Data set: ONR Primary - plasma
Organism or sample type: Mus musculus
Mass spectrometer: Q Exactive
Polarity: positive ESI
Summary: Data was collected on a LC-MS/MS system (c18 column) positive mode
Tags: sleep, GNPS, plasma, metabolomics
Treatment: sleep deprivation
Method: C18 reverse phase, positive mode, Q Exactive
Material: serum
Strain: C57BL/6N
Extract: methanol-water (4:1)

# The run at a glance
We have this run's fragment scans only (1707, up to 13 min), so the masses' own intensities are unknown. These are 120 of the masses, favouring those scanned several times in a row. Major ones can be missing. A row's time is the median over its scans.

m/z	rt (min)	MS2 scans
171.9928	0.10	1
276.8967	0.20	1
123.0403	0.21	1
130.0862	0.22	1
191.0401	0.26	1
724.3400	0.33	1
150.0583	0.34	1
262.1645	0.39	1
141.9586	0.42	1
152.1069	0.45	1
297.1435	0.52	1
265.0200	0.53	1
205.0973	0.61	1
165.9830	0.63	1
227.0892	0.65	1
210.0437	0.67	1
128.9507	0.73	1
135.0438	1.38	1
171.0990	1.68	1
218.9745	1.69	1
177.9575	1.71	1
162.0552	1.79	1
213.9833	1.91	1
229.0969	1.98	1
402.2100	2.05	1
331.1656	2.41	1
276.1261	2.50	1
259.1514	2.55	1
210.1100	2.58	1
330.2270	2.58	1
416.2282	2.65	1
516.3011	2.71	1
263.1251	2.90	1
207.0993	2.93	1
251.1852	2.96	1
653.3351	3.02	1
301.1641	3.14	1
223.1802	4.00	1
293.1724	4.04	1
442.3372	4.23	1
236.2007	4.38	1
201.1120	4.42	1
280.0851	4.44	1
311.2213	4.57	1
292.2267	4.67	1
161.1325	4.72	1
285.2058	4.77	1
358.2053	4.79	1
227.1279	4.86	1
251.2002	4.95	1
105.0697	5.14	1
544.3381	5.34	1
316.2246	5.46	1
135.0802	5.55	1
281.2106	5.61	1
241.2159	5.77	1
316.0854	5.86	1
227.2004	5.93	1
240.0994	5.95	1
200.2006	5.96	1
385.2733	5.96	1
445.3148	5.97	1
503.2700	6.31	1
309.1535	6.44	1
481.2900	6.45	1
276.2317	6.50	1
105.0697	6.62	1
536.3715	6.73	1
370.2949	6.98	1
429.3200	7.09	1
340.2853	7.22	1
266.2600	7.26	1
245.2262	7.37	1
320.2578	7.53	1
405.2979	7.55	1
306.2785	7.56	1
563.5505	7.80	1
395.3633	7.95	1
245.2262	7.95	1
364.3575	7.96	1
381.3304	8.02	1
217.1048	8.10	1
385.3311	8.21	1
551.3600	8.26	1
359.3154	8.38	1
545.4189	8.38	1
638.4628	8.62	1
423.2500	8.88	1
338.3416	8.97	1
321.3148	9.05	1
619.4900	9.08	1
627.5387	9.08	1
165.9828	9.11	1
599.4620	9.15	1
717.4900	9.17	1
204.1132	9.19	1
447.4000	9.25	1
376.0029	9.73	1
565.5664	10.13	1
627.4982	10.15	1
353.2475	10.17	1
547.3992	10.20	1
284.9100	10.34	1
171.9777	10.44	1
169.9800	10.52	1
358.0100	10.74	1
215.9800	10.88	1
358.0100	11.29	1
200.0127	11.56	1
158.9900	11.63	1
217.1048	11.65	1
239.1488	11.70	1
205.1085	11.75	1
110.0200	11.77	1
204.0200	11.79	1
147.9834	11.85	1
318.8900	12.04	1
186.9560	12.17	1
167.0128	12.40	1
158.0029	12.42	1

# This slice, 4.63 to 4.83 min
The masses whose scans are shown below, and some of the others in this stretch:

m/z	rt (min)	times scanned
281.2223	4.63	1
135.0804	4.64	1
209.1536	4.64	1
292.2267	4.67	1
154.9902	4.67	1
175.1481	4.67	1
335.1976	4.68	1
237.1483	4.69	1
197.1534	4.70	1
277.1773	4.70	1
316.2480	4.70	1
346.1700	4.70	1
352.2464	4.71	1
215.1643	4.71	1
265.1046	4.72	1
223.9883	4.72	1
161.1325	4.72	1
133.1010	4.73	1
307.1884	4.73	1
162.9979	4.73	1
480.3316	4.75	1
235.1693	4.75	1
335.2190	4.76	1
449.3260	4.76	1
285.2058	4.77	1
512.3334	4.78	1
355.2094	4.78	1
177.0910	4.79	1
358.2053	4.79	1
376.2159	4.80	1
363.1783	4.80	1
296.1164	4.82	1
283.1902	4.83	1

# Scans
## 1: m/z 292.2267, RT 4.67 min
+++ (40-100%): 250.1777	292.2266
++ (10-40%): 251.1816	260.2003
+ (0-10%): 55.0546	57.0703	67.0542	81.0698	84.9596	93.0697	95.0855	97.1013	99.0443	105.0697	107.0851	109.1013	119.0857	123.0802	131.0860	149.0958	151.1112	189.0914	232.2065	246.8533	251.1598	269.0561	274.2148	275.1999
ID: Best ion formula, uncertain: C18H30NO2+. This scan alone may not settle the call.

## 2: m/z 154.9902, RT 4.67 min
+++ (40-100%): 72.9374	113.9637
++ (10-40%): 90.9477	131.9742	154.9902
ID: Reads as inorganic or metal-containing ion. Estimated probability 0.80.

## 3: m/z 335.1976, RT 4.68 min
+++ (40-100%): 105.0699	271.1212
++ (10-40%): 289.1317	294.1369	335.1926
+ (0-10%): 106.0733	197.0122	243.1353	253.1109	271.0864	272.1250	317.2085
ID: Likely formula C19H22N6 ([M+H]+, ion C19H23N6+). This scan alone may not settle the call. Estimated probability 0.91.
Chance of each structure for C19H22N6 [M+H]+:
- 2-N,4-N-bis(2-phenylethyl)-1,3,5-triazine-2,4,6-triamine, Nc1nc(NCCc2ccccc2)nc(NCCc2ccccc2)n1: 5%
- Cc1ccccc1CNc1nc(N)nc(NCc2ccccc2C)n1 (in silico): 4%
- Cc1ccc(CNc2nc(N)nc(NCc3ccc(C)cc3)n2)cc1 (in silico): 3%
- none of these: 88%
Fragment ions:
- 289.1317 C17H15N5+•
- 243.1353 C12H15N6+
- 105.0699 C8H9+

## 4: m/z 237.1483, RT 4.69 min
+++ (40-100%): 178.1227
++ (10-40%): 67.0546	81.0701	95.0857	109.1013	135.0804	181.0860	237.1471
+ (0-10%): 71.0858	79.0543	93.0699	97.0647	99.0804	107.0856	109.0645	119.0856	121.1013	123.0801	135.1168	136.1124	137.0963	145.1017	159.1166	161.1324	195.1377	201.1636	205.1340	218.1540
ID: Composition C14H21O3+; not identified further.

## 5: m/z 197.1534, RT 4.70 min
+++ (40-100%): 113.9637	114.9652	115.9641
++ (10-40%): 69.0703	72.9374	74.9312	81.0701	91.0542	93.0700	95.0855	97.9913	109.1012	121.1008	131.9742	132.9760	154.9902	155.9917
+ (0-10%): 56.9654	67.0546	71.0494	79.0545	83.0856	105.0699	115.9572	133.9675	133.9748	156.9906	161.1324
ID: Best ion formula, uncertain: C12H21O2+. Much of the strong signal is not assigned to this ion.

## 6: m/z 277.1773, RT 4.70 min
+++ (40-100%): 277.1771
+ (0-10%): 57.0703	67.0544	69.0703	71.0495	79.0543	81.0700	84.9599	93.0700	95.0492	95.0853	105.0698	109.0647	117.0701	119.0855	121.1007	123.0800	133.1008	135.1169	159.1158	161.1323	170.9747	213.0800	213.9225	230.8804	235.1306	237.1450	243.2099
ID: Best ion formula, uncertain: C15H26NaO3+. Estimated probability 0.72.
Fragment ions:
- 277.1771 precursor
- 235.1306 C12H20NaO3+
- 161.1323 C12H17+
- 135.1169 C10H15+
- 133.1008 C10H13+
- 123.0800 C8H11O+
- 121.1007 C9H13+
- 119.0855 C9H11+
- 117.0701 C9H9+
- 109.0647 C7H9O+
- 105.0698 C8H9+
- 95.0853 C7H11+
- 95.0492 C6H7O+
- 93.0700 C7H9+
- 81.0700 C6H9+
- 79.0543 C6H7+
- 71.0495 C4H7O+
- 69.0703 C5H9+
- 67.0544 C5H7+
- 57.0703 C4H9+

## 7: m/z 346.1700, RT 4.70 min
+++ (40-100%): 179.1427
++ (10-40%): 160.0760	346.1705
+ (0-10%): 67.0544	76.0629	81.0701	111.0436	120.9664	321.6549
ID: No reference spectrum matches. Ranked ion formulas (unconfirmed): C12H28NO10+, score 0.75. If right, neutral C12H24O10, [M+NH4]+. If C12H28NO10+: assigned ions: 160.0760 C10H10NO+, 111.0436 C6H7O2+, 81.0701 C6H9+, 67.0544 C5H7+.

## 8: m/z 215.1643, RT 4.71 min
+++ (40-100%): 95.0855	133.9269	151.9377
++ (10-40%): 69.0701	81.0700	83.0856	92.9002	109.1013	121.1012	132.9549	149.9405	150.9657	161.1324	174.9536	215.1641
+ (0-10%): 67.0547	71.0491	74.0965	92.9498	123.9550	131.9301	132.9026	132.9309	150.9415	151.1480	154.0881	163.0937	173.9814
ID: Likely formula C12H22O3 ([M+H]+, ion C12H23O3+). Much of the strong signal is not assigned to this ion.

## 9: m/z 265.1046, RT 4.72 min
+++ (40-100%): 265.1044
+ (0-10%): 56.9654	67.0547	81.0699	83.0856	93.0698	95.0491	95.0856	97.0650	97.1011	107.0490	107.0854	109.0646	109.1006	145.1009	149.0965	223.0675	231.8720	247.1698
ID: Best ion formula, uncertain: C12H18NaO5+. Estimated probability 0.56.
Fragment ions:
- 265.1044 precursor
- 149.0965 C10H13O+
- 145.1009 C11H13+
- 109.1006 C8H13+
- 109.0646 C7H9O+
- 107.0854 C8H11+
- 107.0490 C7H7O+
- 97.1011 C7H13+
- 97.0650 C6H9O+
- 95.0856 C7H11+
- 95.0491 C6H7O+
- 93.0698 C7H9+
- 83.0856 C6H11+
- 81.0699 C6H9+
- 67.0547 C5H7+

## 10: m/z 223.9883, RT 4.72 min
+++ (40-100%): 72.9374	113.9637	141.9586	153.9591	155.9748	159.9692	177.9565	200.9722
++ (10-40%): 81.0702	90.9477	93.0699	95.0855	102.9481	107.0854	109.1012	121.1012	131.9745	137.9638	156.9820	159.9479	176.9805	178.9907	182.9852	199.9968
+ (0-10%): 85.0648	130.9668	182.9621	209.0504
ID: Reads as inorganic or metal-containing ion. Estimated probability 0.80.

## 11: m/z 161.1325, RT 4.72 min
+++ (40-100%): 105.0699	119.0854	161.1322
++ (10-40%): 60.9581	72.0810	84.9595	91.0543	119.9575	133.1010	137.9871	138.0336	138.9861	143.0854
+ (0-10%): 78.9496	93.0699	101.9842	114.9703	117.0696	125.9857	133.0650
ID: Composition C12H17+; not identified further. This scan alone may not settle the call.

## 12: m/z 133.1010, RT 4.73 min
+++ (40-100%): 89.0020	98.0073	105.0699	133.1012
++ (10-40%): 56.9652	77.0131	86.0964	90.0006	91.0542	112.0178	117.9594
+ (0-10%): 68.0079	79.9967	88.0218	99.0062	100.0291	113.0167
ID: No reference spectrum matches. No confident formula. Losses from the precursor: C2H4 to 105.0699, C3H6 to 91.0542. Low-mass fragments fit 105.0699 C8H9+, 91.0542 C7H7+.

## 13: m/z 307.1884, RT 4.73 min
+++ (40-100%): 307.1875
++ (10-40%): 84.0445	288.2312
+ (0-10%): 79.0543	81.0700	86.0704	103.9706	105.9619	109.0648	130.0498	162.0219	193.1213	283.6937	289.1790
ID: Composition C16H28NaO4+; not identified further. This ion alone may not settle the call.

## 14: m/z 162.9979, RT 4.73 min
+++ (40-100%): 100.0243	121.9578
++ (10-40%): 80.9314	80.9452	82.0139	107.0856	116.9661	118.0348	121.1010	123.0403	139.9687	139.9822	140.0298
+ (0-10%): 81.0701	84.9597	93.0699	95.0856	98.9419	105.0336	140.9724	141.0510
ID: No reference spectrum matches. No confident formula.

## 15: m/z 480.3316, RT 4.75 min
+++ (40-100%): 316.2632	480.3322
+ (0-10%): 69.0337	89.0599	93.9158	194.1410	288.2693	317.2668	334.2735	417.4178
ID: Best ion formula, uncertain: C27H46NO6+. This scan alone may not settle the call. Estimated probability 0.90.
Fragment ions:
- 480.3322 precursor
- 334.2735 C21H36NO2+
- 316.2632 C21H34NO+
- 288.2693 C20H34N+

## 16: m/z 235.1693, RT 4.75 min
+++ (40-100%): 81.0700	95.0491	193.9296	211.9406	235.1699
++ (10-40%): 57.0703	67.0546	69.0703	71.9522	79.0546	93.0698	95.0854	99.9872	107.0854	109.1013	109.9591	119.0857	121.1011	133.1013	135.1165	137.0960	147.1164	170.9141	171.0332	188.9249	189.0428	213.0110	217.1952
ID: Composition C15H23O2+; not identified further. This scan alone may not settle the call. Estimated probability 0.97.
Fragment ions:
- 235.1699 precursor
- 147.1164 C11H15+
- 137.0960 C9H13O+
- 135.1165 C10H15+
- 133.1013 C10H13+
- 121.1011 C9H13+
- 119.0857 C9H11+
- 109.1013 C8H13+
- 107.0854 C8H11+
- 95.0854 C7H11+
- 95.0491 C6H7O+
- 93.0698 C7H9+
- 81.0700 C6H9+
- 79.0546 C6H7+
- 69.0703 C5H9+
- 67.0546 C5H7+
- 57.0703 C4H9+

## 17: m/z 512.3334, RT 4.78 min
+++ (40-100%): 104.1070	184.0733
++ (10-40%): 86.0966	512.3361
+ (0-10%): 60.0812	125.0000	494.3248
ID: Tentatively the lipid LPC 16:0;O (C24H50NO8P, [M+H]+). Estimated probability 0.99.
Fragment ions:
- 512.3361 precursor
- 494.3248 C24H49NO7P+
- 184.0733 C5H15NO4P+
- 125.0000 C2H6O4P+
- 104.1070 C5H14NO+
- 86.0966 C5H12N+
- 60.0812 C3H10N+

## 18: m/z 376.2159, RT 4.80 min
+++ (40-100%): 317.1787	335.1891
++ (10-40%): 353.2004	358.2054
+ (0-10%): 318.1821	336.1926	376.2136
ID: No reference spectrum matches. Ranked ion formulas (unconfirmed): C18H34NO5S+, score 0.22. Losses from the precursor: H2O to 358.2054.

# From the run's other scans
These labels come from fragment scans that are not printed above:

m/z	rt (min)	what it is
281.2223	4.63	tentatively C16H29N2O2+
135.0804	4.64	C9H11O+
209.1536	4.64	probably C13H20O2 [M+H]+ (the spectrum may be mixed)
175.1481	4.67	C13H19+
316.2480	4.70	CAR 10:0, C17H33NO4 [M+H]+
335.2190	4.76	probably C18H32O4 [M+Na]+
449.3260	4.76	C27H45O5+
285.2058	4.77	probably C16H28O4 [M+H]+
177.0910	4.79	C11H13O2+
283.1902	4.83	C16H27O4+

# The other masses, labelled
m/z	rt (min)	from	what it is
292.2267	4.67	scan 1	tentatively C18H30NO2+
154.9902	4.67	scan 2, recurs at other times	probably an inorganic or metal-containing ion (perhaps background, or a peak's tail)
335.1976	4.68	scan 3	probably C19H22N6 [M+H]+
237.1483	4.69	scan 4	probably C14H21O3+
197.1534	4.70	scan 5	tentatively C12H21O2+ (the spectrum may be mixed)
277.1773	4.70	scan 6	tentatively C15H26NaO3+
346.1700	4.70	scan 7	not assigned
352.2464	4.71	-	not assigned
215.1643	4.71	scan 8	probably C12H22O3 [M+H]+ (the spectrum may be mixed)
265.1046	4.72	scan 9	tentatively C12H18NaO5+
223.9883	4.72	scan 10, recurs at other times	probably an inorganic or metal-containing ion (perhaps background, or a peak's tail)
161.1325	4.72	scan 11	probably C12H17+
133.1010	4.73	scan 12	not assigned
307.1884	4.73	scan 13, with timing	probably [M+Na]+ of the molecule that gives 285.2058 (C16H28O4)
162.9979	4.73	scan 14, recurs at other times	not assigned (perhaps background, or a peak's tail)
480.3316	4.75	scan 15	tentatively C27H46NO6+
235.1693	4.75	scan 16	probably C15H23O2+
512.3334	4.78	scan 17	tentatively LPC 16:0;O, C24H50NO8P [M+H]+
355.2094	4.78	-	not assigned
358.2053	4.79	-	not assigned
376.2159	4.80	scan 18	not assigned
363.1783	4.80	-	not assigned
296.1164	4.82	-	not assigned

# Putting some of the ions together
- At 4.77 min, 2 masses probably come from one molecule, C16H28O4: 285.2058 [M+H]+ and 307.1884 [M+Na]+.